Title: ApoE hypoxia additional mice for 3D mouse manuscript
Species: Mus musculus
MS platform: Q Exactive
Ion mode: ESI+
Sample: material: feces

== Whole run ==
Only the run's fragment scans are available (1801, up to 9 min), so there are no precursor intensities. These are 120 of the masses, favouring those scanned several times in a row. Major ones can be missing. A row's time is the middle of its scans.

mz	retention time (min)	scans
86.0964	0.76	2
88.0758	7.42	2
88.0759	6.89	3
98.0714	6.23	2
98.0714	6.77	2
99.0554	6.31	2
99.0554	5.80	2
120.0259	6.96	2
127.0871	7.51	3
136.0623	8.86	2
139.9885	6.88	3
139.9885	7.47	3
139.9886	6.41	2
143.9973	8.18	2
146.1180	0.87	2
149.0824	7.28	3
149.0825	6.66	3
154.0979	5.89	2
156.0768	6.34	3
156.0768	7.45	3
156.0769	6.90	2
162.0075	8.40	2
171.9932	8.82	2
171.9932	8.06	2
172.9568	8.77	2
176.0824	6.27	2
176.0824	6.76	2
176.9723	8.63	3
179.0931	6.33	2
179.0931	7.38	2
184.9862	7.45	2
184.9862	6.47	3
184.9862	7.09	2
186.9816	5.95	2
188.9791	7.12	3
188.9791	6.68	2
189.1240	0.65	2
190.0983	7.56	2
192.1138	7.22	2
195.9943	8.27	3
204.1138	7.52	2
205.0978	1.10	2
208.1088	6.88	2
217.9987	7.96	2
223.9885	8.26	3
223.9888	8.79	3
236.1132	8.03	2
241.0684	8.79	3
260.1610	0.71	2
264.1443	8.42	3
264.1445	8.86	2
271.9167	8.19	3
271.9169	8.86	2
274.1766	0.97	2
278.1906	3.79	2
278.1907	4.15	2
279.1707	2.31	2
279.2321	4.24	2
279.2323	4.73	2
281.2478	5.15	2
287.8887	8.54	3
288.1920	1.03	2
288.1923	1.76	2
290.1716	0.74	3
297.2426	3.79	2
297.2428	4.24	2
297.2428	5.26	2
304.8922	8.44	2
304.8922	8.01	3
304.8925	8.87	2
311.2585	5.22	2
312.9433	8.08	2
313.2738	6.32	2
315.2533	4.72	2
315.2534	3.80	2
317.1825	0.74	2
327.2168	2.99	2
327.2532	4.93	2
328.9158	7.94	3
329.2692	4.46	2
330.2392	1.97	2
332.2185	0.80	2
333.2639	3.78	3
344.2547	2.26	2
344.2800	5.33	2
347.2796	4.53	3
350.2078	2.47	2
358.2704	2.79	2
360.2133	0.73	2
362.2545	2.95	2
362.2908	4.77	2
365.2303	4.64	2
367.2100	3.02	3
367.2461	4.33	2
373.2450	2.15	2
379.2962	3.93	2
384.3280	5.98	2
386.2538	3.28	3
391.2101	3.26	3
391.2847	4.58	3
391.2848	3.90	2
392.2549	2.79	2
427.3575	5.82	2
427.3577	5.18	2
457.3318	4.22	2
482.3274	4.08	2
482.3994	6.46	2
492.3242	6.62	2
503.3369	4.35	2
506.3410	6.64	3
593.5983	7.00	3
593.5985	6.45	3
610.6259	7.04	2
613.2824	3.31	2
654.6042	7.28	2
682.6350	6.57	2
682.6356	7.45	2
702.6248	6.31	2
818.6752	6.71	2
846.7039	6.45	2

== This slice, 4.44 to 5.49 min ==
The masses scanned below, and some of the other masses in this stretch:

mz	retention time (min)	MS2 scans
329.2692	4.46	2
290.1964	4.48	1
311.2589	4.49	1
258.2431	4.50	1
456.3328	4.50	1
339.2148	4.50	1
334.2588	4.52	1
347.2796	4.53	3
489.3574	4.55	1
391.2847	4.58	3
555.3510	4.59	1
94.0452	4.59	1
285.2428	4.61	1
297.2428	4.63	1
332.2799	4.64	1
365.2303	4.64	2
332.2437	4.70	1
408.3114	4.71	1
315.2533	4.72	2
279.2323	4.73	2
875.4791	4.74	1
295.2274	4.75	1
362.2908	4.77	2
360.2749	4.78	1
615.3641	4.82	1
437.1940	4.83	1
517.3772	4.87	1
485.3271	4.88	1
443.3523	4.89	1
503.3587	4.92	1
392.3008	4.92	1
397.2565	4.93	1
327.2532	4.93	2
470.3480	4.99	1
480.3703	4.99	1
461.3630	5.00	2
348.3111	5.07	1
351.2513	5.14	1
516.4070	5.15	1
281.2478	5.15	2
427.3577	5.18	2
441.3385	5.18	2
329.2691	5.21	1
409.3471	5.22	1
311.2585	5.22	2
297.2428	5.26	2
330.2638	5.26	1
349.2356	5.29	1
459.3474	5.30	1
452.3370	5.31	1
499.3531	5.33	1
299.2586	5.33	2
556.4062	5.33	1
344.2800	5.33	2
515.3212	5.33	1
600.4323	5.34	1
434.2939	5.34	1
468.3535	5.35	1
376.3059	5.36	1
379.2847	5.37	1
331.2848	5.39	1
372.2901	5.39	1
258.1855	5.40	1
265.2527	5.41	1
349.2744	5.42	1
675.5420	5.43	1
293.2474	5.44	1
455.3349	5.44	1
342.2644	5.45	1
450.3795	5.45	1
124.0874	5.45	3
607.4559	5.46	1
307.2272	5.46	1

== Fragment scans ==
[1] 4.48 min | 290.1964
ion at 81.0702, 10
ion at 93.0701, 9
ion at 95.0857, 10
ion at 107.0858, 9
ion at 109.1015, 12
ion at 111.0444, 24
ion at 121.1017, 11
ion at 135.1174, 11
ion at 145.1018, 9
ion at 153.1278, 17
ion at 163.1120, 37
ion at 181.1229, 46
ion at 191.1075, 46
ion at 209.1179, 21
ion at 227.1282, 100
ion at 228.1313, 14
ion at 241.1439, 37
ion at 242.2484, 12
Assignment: The ion is C14H28NO5+. Confidence 1.00.
Peak formulas, by exact mass: 81.0702 C6H9+; 93.0701 C7H9+; 95.0857 C7H11+ loss of C7H17NO5; 107.0858 C8H11+; 109.1015 C8H13+ loss of C6H15NO5; 111.0444 C6H7O2+; 121.1017 C9H13+; 135.1174 C10H15+; 145.1018 C11H13+; 153.1278 C10H17O+ loss of C4H11NO4; 163.1120 C11H15O+; 181.1229 C11H17O2+; 191.1075 C12H15O2+; 209.1179 C12H17O3+; 227.1282 C12H19O4+; 241.1439 C13H21O4+

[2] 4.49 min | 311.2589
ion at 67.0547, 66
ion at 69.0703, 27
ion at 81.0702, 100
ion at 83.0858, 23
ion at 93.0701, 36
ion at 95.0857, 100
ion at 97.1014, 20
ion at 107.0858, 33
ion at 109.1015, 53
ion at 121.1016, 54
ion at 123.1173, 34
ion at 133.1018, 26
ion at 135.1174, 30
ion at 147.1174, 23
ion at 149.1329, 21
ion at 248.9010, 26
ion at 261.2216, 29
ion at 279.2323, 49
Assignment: The ion is C19H35O3+. Confidence 1.00.
Peak formulas, by exact mass: 67.0547 C5H7+; 69.0703 C5H9+; 81.0702 C6H9+; 83.0858 C6H11+; 93.0701 C7H9+; 95.0857 C7H11+; 97.1014 C7H13+; 107.0858 C8H11+; 109.1015 C8H13+; 121.1016 C9H13+ loss of C10H22O3; 123.1173 C9H15+ loss of C10H20O3; 133.1018 C10H13+; 135.1174 C10H15+ loss of C9H20O3; 147.1174 C11H15+; 149.1329 C11H17+ loss of C8H18O3; 261.2216 C18H29O+; 279.2323 C18H31O2+ loss of CH4O

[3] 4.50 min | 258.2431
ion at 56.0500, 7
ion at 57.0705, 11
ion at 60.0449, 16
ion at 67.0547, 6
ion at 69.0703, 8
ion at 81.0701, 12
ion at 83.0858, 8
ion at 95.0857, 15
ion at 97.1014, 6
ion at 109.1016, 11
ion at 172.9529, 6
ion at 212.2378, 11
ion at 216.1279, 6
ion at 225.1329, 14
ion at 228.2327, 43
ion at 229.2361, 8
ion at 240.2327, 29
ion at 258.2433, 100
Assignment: The ion is C15H32NO2+. Confidence 1.00.
Peak formulas, by exact mass: 56.0500 C3H6N+; 57.0705 C4H9+; 60.0449 C2H6NO+ loss of C13H26O; 67.0547 C5H7+; 69.0703 C5H9+ loss of C10H23NO2; 81.0701 C6H9+; 83.0858 C6H11+ loss of C9H21NO2; 95.0857 C7H11+; 97.1014 C7H13+ loss of C8H19NO2; 109.1016 C8H13+; 212.2378 C14H30N+ loss of CH2O2; 228.2327 C14H30NO+ loss of CH2O; 240.2327 C15H30NO+ loss of H2O; 258.2433 C15H32NO2+ (precursor)

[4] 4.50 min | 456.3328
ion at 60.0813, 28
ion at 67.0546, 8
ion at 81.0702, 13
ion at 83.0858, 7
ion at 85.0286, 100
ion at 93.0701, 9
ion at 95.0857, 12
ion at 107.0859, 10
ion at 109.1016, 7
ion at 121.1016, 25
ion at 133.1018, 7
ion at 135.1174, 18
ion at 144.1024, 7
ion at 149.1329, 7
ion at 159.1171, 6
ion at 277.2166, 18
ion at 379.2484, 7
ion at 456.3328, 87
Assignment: [M+H]+ of CAR 18:2;O2, C25H45NO6 (rule-based lipid annotation).
Peak formulas, by exact mass: 60.0813 C3H10N+; 67.0546 C5H7+; 81.0702 C6H9+; 83.0858 C6H11+; 85.0286 C4H5O2+; 93.0701 C7H9+; 95.0857 C7H11+; 107.0859 C8H11+; 109.1016 C8H13+; 121.1016 C9H13+; 133.1018 C10H13+; 135.1174 C10H15+; 144.1024 C7H14NO2+; 149.1329 C11H17+; 159.1171 C12H15+; 277.2166 C18H29O2+ loss of C7H17NO4; 379.2484 C22H35O5+; 456.3328 C25H46NO6+ (precursor)

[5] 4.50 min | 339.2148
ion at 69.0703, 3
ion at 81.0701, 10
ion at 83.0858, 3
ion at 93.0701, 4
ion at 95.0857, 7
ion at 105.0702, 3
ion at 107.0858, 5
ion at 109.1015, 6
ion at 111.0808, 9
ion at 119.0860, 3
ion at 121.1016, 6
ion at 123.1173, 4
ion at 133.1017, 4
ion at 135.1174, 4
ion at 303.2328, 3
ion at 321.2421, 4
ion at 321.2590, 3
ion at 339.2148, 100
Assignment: Ion C17H32NaO5+, likely [M+Na]+ of C17H32O5; structure open. Another ion of the same compound would help confirm this. Confidence 0.92.
Peak formulas, by exact mass: 69.0703 C5H9+; 81.0701 C6H9+; 83.0858 C6H11+; 93.0701 C7H9+; 95.0857 C7H11+; 105.0702 C8H9+; 107.0858 C8H11+; 109.1015 C8H13+; 111.0808 C7H11O+; 119.0860 C9H11+; 121.1016 C9H13+; 123.1173 C9H15+; 133.1017 C10H13+; 135.1174 C10H15+; 339.2148 C17H32NaO5+ (precursor)

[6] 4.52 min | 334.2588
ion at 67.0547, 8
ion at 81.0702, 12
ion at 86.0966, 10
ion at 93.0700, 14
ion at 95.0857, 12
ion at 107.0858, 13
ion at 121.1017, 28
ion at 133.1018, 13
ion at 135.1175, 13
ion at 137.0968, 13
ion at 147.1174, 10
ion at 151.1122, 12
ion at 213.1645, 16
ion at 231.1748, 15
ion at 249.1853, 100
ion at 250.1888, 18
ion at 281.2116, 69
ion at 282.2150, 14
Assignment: Elutes with scan 5, and together they fit one molecule, C17H32O5, as [M+Na]+ there and [M+NH4]+ here. So this ion is probably C17H36NO5+.
Peak formulas, by exact mass: 67.0547 C5H7+; 81.0702 C6H9+; 93.0700 C7H9+; 95.0857 C7H11+; 107.0858 C8H11+; 121.1017 C9H13+; 133.1018 C10H13+; 135.1175 C10H15+; 137.0968 C9H13O+; 147.1174 C11H15+; 151.1122 C10H15O+; 231.1748 C16H23O+; 249.1853 C16H25O2+; 281.2116 C17H29O3+ loss of 2 H2O + NH3

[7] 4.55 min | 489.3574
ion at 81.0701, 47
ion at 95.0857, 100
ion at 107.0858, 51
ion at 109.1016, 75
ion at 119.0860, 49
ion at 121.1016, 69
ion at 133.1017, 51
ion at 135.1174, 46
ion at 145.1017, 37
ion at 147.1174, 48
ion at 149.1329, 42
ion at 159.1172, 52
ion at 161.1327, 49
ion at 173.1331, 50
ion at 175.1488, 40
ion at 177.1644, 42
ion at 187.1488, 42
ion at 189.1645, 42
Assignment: Fragments with one fitting formula: 173.1331 C13H17+, 161.1327 C12H17+, 159.1172 C12H15+, 149.1329 C11H17+, 147.1174 C11H15+, 145.1017 C11H13+, 135.1174 C10H15+, 133.1017 C10H13+, 121.1016 C9H13+, 119.0860 C9H11+, 109.1016 C8H13+, 107.0858 C8H11+, 95.0857 C7H11+, 81.0701 C6H9+. No formula scored well. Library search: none.

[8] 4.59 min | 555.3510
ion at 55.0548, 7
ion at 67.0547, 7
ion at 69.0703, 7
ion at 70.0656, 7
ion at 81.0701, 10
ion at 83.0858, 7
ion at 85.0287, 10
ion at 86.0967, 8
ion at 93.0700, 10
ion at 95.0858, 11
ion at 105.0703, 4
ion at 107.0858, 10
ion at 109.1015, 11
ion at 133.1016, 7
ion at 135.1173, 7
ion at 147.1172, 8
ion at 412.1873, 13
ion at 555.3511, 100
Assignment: Fragments with one fitting formula: 147.1172 C11H15+, 135.1173 C10H15+, 133.1016 C10H13+, 109.1015 C8H13+, 107.0858 C8H11+, 105.0703 C8H9+, 95.0858 C7H11+, 93.0700 C7H9+, 86.0967 C5H12N+, 85.0287 C4H5O2+, 83.0858 C6H11+, 81.0701 C6H9+, 70.0656 C4H8N+, 69.0703 C5H9+, 67.0547 C5H7+, 55.0548 C4H7+. Often a marker: 70.0656 (proline immonium); isomers are possible. No formula scored well. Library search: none.

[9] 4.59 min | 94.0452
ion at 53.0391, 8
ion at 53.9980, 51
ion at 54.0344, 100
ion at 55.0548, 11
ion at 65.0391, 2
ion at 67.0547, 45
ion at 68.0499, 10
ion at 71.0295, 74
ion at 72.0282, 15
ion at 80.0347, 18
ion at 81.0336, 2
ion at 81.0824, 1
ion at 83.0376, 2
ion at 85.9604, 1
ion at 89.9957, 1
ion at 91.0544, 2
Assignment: No formula scored well. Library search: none.

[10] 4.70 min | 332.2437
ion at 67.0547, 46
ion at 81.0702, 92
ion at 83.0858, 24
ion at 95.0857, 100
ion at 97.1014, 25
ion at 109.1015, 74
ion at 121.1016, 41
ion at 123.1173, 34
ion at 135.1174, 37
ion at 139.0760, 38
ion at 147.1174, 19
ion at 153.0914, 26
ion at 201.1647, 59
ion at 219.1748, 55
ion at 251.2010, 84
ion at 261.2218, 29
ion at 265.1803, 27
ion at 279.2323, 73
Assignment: [M+NH4]+ of C17H30O5; a weak lead is 6-oxoheptadecanedioic acid, O=C(O)CCCCCCCCCCC(=O)CCCCC(=O)O or something close to it. Confidence 0.68.
Peak formulas, by exact mass: 67.0547 C5H7+; 81.0702 C6H9+; 83.0858 C6H11+; 95.0857 C7H11+; 97.1014 C7H13+; 109.1015 C8H13+; 121.1016 C9H13+; 123.1173 C9H15+; 135.1174 C10H15+; 139.0760 C8H11O2+; 147.1174 C11H15+; 153.0914 C9H13O2+; 201.1647 C15H21+; 219.1748 C15H23O+; 251.2010 C16H27O2+; 265.1803 C16H25O3+

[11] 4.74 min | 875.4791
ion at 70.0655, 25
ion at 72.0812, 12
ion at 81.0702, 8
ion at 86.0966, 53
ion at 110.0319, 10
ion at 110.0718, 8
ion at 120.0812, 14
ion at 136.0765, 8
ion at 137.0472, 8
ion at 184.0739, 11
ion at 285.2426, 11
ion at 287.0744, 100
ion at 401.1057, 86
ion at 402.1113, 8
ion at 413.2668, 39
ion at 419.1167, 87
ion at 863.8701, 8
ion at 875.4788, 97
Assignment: Fragments with one fitting formula: 136.0765 C8H10NO+, 120.0812 C8H10N+, 110.0718 C5H8N3+, 86.0966 C5H12N+, 81.0702 C6H9+, 72.0812 C4H10N+, 70.0655 C4H8N+. Often a marker: 70.0655 (proline immonium); isomers are possible. No formula scored well. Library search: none.

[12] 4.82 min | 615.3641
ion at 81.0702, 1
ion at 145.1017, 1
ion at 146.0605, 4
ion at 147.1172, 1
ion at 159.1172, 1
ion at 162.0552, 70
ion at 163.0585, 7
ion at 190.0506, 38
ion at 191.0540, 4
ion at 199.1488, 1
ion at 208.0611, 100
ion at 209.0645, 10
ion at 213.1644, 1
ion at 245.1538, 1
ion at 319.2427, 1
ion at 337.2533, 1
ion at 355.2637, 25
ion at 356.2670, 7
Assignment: Best ion formula, uncertain: C34H51N2O8+. Confidence 0.65.
Peak formulas, by exact mass: 146.0605 C9H8NO+; 162.0552 C9H8NO2+; 190.0506 C10H8NO3+; 208.0611 C10H10NO4+; 355.2637 C24H35O2+

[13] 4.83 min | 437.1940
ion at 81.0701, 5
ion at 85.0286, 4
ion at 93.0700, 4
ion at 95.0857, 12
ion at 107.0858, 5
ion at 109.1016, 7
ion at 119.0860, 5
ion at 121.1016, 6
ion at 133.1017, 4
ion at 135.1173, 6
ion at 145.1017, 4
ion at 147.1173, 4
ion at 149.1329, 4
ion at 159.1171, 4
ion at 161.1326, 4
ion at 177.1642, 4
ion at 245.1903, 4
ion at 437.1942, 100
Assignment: Best ion formula, uncertain: C24H30NaO6+. Confidence 0.54.
Peak formulas, by exact mass: 81.0701 C6H9+; 85.0286 C4H5O2+; 93.0700 C7H9+; 95.0857 C7H11+; 107.0858 C8H11+; 109.1016 C8H13+; 119.0860 C9H11+; 121.1016 C9H13+; 133.1017 C10H13+; 135.1173 C10H15+; 145.1017 C11H13+; 147.1173 C11H15+; 149.1329 C11H17+; 159.1171 C12H15+; 161.1326 C12H17+; 177.1642 C13H21+; 245.1903 C17H25O+ loss of C7H5NaO5; 437.1942 C24H30NaO6+ (precursor)

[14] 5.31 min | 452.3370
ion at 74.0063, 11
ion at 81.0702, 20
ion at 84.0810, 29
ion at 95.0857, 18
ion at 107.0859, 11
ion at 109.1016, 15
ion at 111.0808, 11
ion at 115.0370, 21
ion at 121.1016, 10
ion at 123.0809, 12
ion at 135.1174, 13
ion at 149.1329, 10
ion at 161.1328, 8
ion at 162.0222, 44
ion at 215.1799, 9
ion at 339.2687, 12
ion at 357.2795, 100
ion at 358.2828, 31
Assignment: Best ion formula, uncertain: C26H46NO5+. Confidence 0.88.
Peak formulas, by exact mass: 81.0702 C6H9+; 95.0857 C7H11+; 107.0859 C8H11+; 109.1016 C8H13+; 111.0808 C7H11O+; 121.1016 C9H13+; 123.0809 C8H11O+; 135.1174 C10H15+; 149.1329 C11H17+; 161.1328 C12H17+; 215.1799 C16H23+; 339.2687 C24H35O+; 357.2795 C24H37O2+

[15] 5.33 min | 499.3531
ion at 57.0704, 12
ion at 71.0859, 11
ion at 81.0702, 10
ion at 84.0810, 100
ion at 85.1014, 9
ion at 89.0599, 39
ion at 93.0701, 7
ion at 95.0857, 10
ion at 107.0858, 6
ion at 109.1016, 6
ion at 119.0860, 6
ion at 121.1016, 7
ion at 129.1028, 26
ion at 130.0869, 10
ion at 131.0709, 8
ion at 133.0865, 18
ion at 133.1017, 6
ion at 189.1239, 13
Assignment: Best ion formula, uncertain: C30H47N2O4+. Confidence 0.51.
Peak formulas, by exact mass: 57.0704 C4H9+; 71.0859 C5H11+; 81.0702 C6H9+; 84.0810 C5H10N+; 85.1014 C6H13+; 93.0701 C7H9+; 95.0857 C7H11+; 107.0858 C8H11+; 109.1016 C8H13+; 119.0860 C9H11+; 121.1016 C9H13+; 129.1028 C6H13N2O+; 130.0869 C6H12NO2+; 131.0709 C6H11O3+; 133.1017 C10H13+; 189.1239 C8H17N2O3+

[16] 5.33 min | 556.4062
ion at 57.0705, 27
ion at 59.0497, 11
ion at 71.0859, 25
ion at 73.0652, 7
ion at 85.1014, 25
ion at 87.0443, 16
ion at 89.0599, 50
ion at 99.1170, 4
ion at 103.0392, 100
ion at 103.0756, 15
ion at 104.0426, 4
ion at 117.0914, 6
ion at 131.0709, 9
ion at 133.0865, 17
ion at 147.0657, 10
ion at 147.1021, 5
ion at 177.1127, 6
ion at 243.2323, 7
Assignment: [M+NH4]+ of C27H54O10; probably CCCCCCCCCCCOCCOCCOCCOCCOCCOCCOCCOCC(=O)O or a near isomer. Confidence 0.74.
Peak formulas, by exact mass: 57.0705 C4H9+; 59.0497 C3H7O+; 71.0859 C5H11+; 73.0652 C4H9O+; 85.1014 C6H13+; 87.0443 C4H7O2+; 89.0599 C4H9O2+; 99.1170 C7H15+; 103.0392 C4H7O3+; 103.0756 C5H11O2+; 117.0914 C6H13O2+; 131.0709 C6H11O3+; 133.0865 C6H13O3+; 147.0657 C6H11O4+; 147.1021 C7H15O3+; 177.1127 C8H17O4+; 243.2323 C15H31O2+

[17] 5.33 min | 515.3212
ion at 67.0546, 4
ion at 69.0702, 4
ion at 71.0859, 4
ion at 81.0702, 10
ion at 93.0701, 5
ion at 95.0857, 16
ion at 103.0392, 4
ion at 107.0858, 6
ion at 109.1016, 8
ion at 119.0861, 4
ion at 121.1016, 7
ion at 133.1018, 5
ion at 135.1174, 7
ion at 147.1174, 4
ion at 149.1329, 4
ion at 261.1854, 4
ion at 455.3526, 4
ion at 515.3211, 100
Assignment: Fragments with one fitting formula: 149.1329 C11H17+, 147.1174 C11H15+, 135.1174 C10H15+, 133.1018 C10H13+, 121.1016 C9H13+, 119.0861 C9H11+, 109.1016 C8H13+, 107.0858 C8H11+, 103.0392 C4H7O3+, 95.0857 C7H11+, 93.0701 C7H9+, 81.0702 C6H9+, 71.0859 C5H11+, 69.0702 C5H9+, 67.0546 C5H7+. Ranked ion formulas (unconfirmed): C27H47O9+ 0.39. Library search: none.

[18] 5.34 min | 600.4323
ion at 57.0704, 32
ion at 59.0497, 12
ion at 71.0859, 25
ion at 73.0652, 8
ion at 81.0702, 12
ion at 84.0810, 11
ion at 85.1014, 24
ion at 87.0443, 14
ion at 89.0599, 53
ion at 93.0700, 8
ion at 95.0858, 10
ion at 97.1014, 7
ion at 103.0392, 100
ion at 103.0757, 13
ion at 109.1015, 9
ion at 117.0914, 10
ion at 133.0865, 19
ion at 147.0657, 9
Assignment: Ion C29H62NO11+, likely [M+NH4]+ of C29H58O11; structure open. This scan alone may not settle the call. Confidence 0.92.
Peak formulas, by exact mass: 57.0704 C4H9+; 59.0497 C3H7O+; 71.0859 C5H11+; 73.0652 C4H9O+; 81.0702 C6H9+; 85.1014 C6H13+; 87.0443 C4H7O2+; 89.0599 C4H9O2+; 93.0700 C7H9+; 95.0858 C7H11+; 97.1014 C7H13+; 103.0392 C4H7O3+; 103.0757 C5H11O2+; 109.1015 C8H13+; 117.0914 C6H13O2+; 133.0865 C6H13O3+; 147.0657 C6H11O4+
Ranked candidates for C29H58O11 [M+NH4]+: CCCCCCCCCCCOCCOCCOCCOCCOCCOCCOCCOCCOCC(=O)O (in silico) (17%); something else (83%)

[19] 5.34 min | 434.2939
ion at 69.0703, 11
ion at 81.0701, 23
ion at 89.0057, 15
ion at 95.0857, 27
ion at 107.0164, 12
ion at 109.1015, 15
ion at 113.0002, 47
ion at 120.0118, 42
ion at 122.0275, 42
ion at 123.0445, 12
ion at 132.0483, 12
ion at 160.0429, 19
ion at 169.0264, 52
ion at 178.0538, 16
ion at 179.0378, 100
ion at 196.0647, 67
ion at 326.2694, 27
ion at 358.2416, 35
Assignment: [M+H]+ of C22H43NO5S; a weak lead is CCCCCCCCCCCCCCCC(=O)NC(CSCC(O)CO)C(=O)O or something close to it. Confidence 0.55.
Peak formulas, by exact mass: 69.0703 C5H9+; 81.0701 C6H9+; 89.0057 C3H5OS+; 95.0857 C7H11+; 107.0164 C3H7O2S+; 109.1015 C8H13+; 120.0118 C3H6NO2S+; 122.0275 C3H8NO2S+; 123.0445 C7H7O2+; 132.0483 C5H10NOS+; 160.0429 C6H10NO2S+; 178.0538 C6H12NO3S+; 179.0378 C6H11O4S+; 196.0647 C6H14NO4S+; 326.2694 C19H36NO3+ loss of C3H8O2S; 358.2416 C19H36NO3S+ loss of C3H8O2

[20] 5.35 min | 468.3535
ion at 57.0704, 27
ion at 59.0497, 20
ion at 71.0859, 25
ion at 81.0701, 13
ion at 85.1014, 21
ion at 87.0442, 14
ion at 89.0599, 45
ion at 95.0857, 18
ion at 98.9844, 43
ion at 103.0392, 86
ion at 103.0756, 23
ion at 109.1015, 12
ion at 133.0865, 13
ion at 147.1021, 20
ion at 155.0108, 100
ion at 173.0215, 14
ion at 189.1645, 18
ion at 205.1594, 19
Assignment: Fragments with one fitting formula: 147.1021 C7H15O3+, 133.0865 C6H13O3+, 109.1015 C8H13+, 103.0756 C5H11O2+, 103.0392 C4H7O3+, 95.0857 C7H11+, 89.0599 C4H9O2+, 87.0442 C4H7O2+, 85.1014 C6H13+, 81.0701 C6H9+, 71.0859 C5H11+, 59.0497 C3H7O+, 57.0704 C4H9+. Often a marker: 89.0599 (polyethylene glycol unit); isomers are possible. No formula scored well. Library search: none.

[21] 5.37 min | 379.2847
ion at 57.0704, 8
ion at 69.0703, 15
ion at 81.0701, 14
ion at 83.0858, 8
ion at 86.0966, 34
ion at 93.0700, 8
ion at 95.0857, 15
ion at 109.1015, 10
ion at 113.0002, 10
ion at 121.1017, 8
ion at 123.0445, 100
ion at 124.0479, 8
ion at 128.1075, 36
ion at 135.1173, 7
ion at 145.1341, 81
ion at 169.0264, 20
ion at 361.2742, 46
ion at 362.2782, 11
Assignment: Neutral losses: H2O to 361.2742. Fragments with one fitting formula: 145.1341 C7H17N2O+, 135.1173 C10H15+, 128.1075 C7H14NO+, 123.0445 C7H7O2+, 121.1017 C9H13+, 109.1015 C8H13+, 95.0857 C7H11+, 93.0700 C7H9+, 86.0966 C5H12N+, 83.0858 C6H11+, 81.0701 C6H9+, 69.0703 C5H9+, 57.0704 C4H9+. Often a marker: 86.0966 (leucine or isoleucine immonium); isomers are possible. No formula scored well. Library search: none.

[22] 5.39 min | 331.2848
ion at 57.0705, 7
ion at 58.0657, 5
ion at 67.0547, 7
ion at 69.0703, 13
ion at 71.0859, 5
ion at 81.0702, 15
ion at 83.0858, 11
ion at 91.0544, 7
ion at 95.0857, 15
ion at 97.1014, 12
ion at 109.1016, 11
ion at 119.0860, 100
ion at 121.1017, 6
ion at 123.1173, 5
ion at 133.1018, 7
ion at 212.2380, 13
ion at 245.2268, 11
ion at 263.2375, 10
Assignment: Ion C19H39O4+, likely [M+H]+ of C19H38O4; structure open. Confidence 0.95.
Peak formulas, by exact mass: 57.0705 C4H9+; 67.0547 C5H7+; 69.0703 C5H9+; 71.0859 C5H11+; 81.0702 C6H9+; 83.0858 C6H11+; 91.0544 C7H7+; 95.0857 C7H11+; 97.1014 C7H13+; 109.1016 C8H13+; 119.0860 C9H11+; 121.1017 C9H13+; 123.1173 C9H15+; 133.1018 C10H13+; 245.2268 C18H29+; 263.2375 C18H31O+
Ranked candidates for C19H38O4 [M+H]+: methyl 9,18-dihydroxyoctadecanoate, COC(=O)CCCCCCCC(O)CCCCCCCCCO (18%); methyl 10,18-dihydroxyoctadecanoate, COC(=O)CCCCCCCCC(O)CCCCCCCCO (16%); methyl 9,10-dihydroxyoctadecanoate, CCCCCCCCC(O)C(O)CCCCCCCC(=O)OC (4%); something else (62%)

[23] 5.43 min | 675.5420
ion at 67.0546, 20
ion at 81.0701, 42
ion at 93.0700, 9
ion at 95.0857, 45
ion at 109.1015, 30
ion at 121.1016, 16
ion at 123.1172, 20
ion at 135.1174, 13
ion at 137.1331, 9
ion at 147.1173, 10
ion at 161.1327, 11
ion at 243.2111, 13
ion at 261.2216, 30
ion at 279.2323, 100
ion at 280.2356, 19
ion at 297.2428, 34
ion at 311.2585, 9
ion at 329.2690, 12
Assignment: Ranked ion formulas (unconfirmed): C38H75O9+ 0.86. Top candidate: [M+H]+ of C38H74O9. Under C38H75O9+: fragments: 329.2690 C19H37O4+, 311.2585 C19H35O3+, 297.2428 C18H33O3+, 279.2323 C18H31O2+, 261.2216 C18H29O+, 243.2111 C18H27+, 161.1327 C12H17+, 147.1173 C11H15+, 137.1331 C10H17+, 135.1174 C10H15+, 123.1172 C9H15+, 121.1016 C9H13+, 109.1015 C8H13+, 95.0857 C7H11+, 93.0700 C7H9+, 81.0701 C6H9+, 67.0546 C5H7+. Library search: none.

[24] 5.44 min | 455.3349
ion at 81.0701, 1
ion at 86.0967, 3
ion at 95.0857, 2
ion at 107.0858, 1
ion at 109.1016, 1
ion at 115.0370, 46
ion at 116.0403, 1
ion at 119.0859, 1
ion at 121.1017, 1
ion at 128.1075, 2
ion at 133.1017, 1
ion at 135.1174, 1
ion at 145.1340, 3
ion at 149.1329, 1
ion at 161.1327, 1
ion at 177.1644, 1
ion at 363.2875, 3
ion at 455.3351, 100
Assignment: Ion C24H48NaO6+, likely [M+Na]+ of C24H48O6; structure open. Confidence 0.94.
Peak formulas, by exact mass: 95.0857 C7H11+; 115.0370 C3H8NaO3+; 363.2875 C21H40NaO3+ loss of C3H8O3; 455.3351 C24H48NaO6+ (precursor)

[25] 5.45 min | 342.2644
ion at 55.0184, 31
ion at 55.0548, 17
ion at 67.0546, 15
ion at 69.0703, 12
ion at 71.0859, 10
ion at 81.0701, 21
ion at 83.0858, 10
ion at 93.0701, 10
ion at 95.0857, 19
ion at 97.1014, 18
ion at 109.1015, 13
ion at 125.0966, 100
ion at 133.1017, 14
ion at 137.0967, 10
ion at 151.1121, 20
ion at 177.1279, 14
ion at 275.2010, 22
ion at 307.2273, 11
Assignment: The ion is C19H36NO4+. Confidence 1.00.
Peak formulas, by exact mass: 55.0184 C3H3O+; 55.0548 C4H7+; 67.0546 C5H7+; 69.0703 C5H9+; 71.0859 C5H11+; 81.0701 C6H9+; 83.0858 C6H11+; 93.0701 C7H9+; 95.0857 C7H11+; 97.1014 C7H13+; 109.1015 C8H13+; 125.0966 C8H13O+; 133.1017 C10H13+; 137.0967 C9H13O+; 151.1121 C10H15O+ loss of C9H21NO3; 177.1279 C12H17O+; 275.2010 C18H27O2+; 307.2273 C19H31O3+ loss of H2O + NH3

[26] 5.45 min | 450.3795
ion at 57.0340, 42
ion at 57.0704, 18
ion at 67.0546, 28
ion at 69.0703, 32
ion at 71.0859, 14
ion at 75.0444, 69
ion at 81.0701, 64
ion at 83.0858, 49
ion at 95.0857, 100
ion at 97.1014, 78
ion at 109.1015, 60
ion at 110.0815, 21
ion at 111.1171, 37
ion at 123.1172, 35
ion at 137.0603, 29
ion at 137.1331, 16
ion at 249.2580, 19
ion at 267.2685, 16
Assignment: Elutes with scan 24, and together they fit one molecule, C24H48O6, as [M+Na]+ there and [M+NH4]+ here. The ion is then C24H52NO6+.
Peak formulas, by exact mass: 57.0340 C3H5O+; 57.0704 C4H9+; 67.0546 C5H7+; 69.0703 C5H9+; 71.0859 C5H11+; 75.0444 C3H7O2+; 81.0701 C6H9+; 83.0858 C6H11+; 95.0857 C7H11+; 97.1014 C7H13+; 109.1015 C8H13+; 111.1171 C8H15+; 123.1172 C9H15+; 137.0603 C8H9O2+; 137.1331 C10H17+

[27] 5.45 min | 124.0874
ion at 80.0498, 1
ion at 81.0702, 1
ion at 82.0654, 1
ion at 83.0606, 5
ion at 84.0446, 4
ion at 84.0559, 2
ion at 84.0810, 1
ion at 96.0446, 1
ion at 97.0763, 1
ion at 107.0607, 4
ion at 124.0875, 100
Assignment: The ion is C6H10N3+. Confidence 1.00. Likely class: Diazines.
Peak formulas, by exact mass: 80.0498 C5H6N+ loss of CH4N2; 82.0654 C5H8N+ loss of CH2N2; 83.0606 C4H7N2+ loss of C2H3N; 84.0559 C3H6N3+ loss of C3H4; 84.0810 C5H10N+ loss of CN2; 97.0763 C5H9N2+ loss of HCN; 107.0607 C6H7N2+ loss of NH3; 124.0875 C6H10N3+ (precursor)

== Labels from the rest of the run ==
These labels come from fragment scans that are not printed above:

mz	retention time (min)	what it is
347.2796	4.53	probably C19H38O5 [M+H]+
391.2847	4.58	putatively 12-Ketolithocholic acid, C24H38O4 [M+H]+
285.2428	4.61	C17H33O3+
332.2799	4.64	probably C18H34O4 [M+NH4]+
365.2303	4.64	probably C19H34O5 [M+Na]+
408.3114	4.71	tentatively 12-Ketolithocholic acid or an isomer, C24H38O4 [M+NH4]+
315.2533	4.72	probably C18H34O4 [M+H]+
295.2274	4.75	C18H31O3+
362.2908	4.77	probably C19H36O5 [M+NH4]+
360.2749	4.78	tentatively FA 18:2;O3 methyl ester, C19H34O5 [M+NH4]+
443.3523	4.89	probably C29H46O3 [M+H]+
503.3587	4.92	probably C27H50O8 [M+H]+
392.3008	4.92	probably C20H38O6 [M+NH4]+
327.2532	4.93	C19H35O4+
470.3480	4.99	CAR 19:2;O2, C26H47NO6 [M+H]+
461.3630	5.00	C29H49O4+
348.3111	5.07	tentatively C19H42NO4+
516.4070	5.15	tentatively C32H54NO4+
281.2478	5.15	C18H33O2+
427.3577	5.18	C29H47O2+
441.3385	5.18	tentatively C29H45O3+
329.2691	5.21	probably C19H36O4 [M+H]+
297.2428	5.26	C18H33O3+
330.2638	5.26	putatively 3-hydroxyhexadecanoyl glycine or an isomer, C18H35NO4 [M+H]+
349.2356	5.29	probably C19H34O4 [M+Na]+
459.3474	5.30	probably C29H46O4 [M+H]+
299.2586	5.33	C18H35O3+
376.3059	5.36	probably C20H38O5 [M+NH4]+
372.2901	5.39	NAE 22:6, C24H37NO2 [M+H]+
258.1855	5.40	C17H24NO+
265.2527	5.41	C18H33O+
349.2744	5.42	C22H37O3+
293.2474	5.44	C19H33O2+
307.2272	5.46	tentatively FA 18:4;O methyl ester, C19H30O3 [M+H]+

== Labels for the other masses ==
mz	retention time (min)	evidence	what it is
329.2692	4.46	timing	probably [M+H-H2O]+ of the molecule that gives 347.2796 (C19H38O5)
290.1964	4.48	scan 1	C14H28NO5+
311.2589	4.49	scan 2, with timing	probably [M+H-2H2O]+ of the molecule that gives 347.2796 (C19H38O5)
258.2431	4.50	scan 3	C15H32NO2+
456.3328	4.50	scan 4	CAR 18:2;O2, C25H45NO6 [M+H]+
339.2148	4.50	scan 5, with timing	probably [M+Na]+ of the molecule that gives 334.2588 (C17H32O5)
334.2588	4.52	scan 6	probably C17H32O5 [M+NH4]+
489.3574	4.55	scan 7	no label
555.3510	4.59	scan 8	no label
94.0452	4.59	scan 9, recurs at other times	no label (perhaps background, or a peak's tail)
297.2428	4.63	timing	probably [M+H-H2O]+ of the molecule that gives 332.2799 (C18H34O4)
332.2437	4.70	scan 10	tentatively 6-oxoheptadecanedioic acid or an isomer, C17H30O5 [M+NH4]+
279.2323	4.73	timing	probably [M+H-2H2O]+ of the molecule that gives 315.2533 (C18H34O4)
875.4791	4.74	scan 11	no label
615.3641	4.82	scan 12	tentatively C34H51N2O8+
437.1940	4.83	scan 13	tentatively C24H30NaO6+
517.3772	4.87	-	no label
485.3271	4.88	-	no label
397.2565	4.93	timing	probably [M+Na]+ of the molecule that gives 392.3008 (C20H38O6)
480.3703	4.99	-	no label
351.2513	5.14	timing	probably [M+Na]+ of the molecule that gives 329.2691 (C19H36O4)
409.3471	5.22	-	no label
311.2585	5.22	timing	probably [M+H-H2O]+ of the molecule that gives 329.2691 (C19H36O4)
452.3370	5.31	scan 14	tentatively C26H46NO5+
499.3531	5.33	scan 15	tentatively C30H47N2O4+
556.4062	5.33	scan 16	likely CCCCCCCCCCCOCCOCCOCCOCCOCCOCCOCCOCC(=O)O or an isomer, C27H54O10 [M+NH4]+, usually a lab contaminant
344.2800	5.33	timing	probably [M+NH4]+ of the molecule that gives 349.2356 (C19H34O4)
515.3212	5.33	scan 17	no label
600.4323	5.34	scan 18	probably C29H58O11 [M+NH4]+
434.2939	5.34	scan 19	tentatively CCCCCCCCCCCCCCCC(=O)NC(CSCC(O)CO)C(=O)O or an isomer, C22H43NO5S [M+H]+
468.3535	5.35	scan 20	no label
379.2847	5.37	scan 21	no label
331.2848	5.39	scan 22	probably C19H38O4 [M+H]+
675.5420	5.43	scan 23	no label
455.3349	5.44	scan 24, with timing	probably [M+Na]+ of the molecule that gives 450.3795 (C24H48O6)
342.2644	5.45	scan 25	C19H36NO4+
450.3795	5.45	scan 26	probably C24H48O6 [M+NH4]+
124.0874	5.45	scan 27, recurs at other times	C6H10N3+ (perhaps background, or a peak's tail)
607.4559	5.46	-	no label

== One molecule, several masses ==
- At 4.52 min, 2 masses probably come from one molecule, C17H32O5: 334.2588 [M+NH4]+ and 339.2148 [M+Na]+.
- At 4.53 min, 3 masses probably come from one molecule, C19H38O5: 347.2796 [M+H]+, 329.2692 [M+H-H2O]+ and 311.2589 [M+H-2H2O]+.
- At 4.64 min, 2 masses probably come from one molecule, C18H34O4: 332.2799 [M+NH4]+ and 297.2428 [M+H-H2O]+.
- At 4.72 min, 2 masses probably come from one molecule, C18H34O4: 315.2533 [M+H]+ and 279.2323 [M+H-2H2O]+.
- At 4.92 min, 2 masses probably come from one molecule, C20H38O6: 392.3008 [M+NH4]+ and 397.2565 [M+Na]+.
- At 5.21 min, 3 masses probably come from one molecule, C19H36O4: 329.2691 [M+H]+, 351.2513 [M+Na]+ and 311.2585 [M+H-H2O]+.
- At 5.29 min, 2 masses probably come from one molecule, C19H34O4: 349.2356 [M+Na]+ and 344.2800 [M+NH4]+.
- At 5.45 min, 2 masses probably come from one molecule, C24H48O6: 450.3795 [M+NH4]+ and 455.3349 [M+Na]+.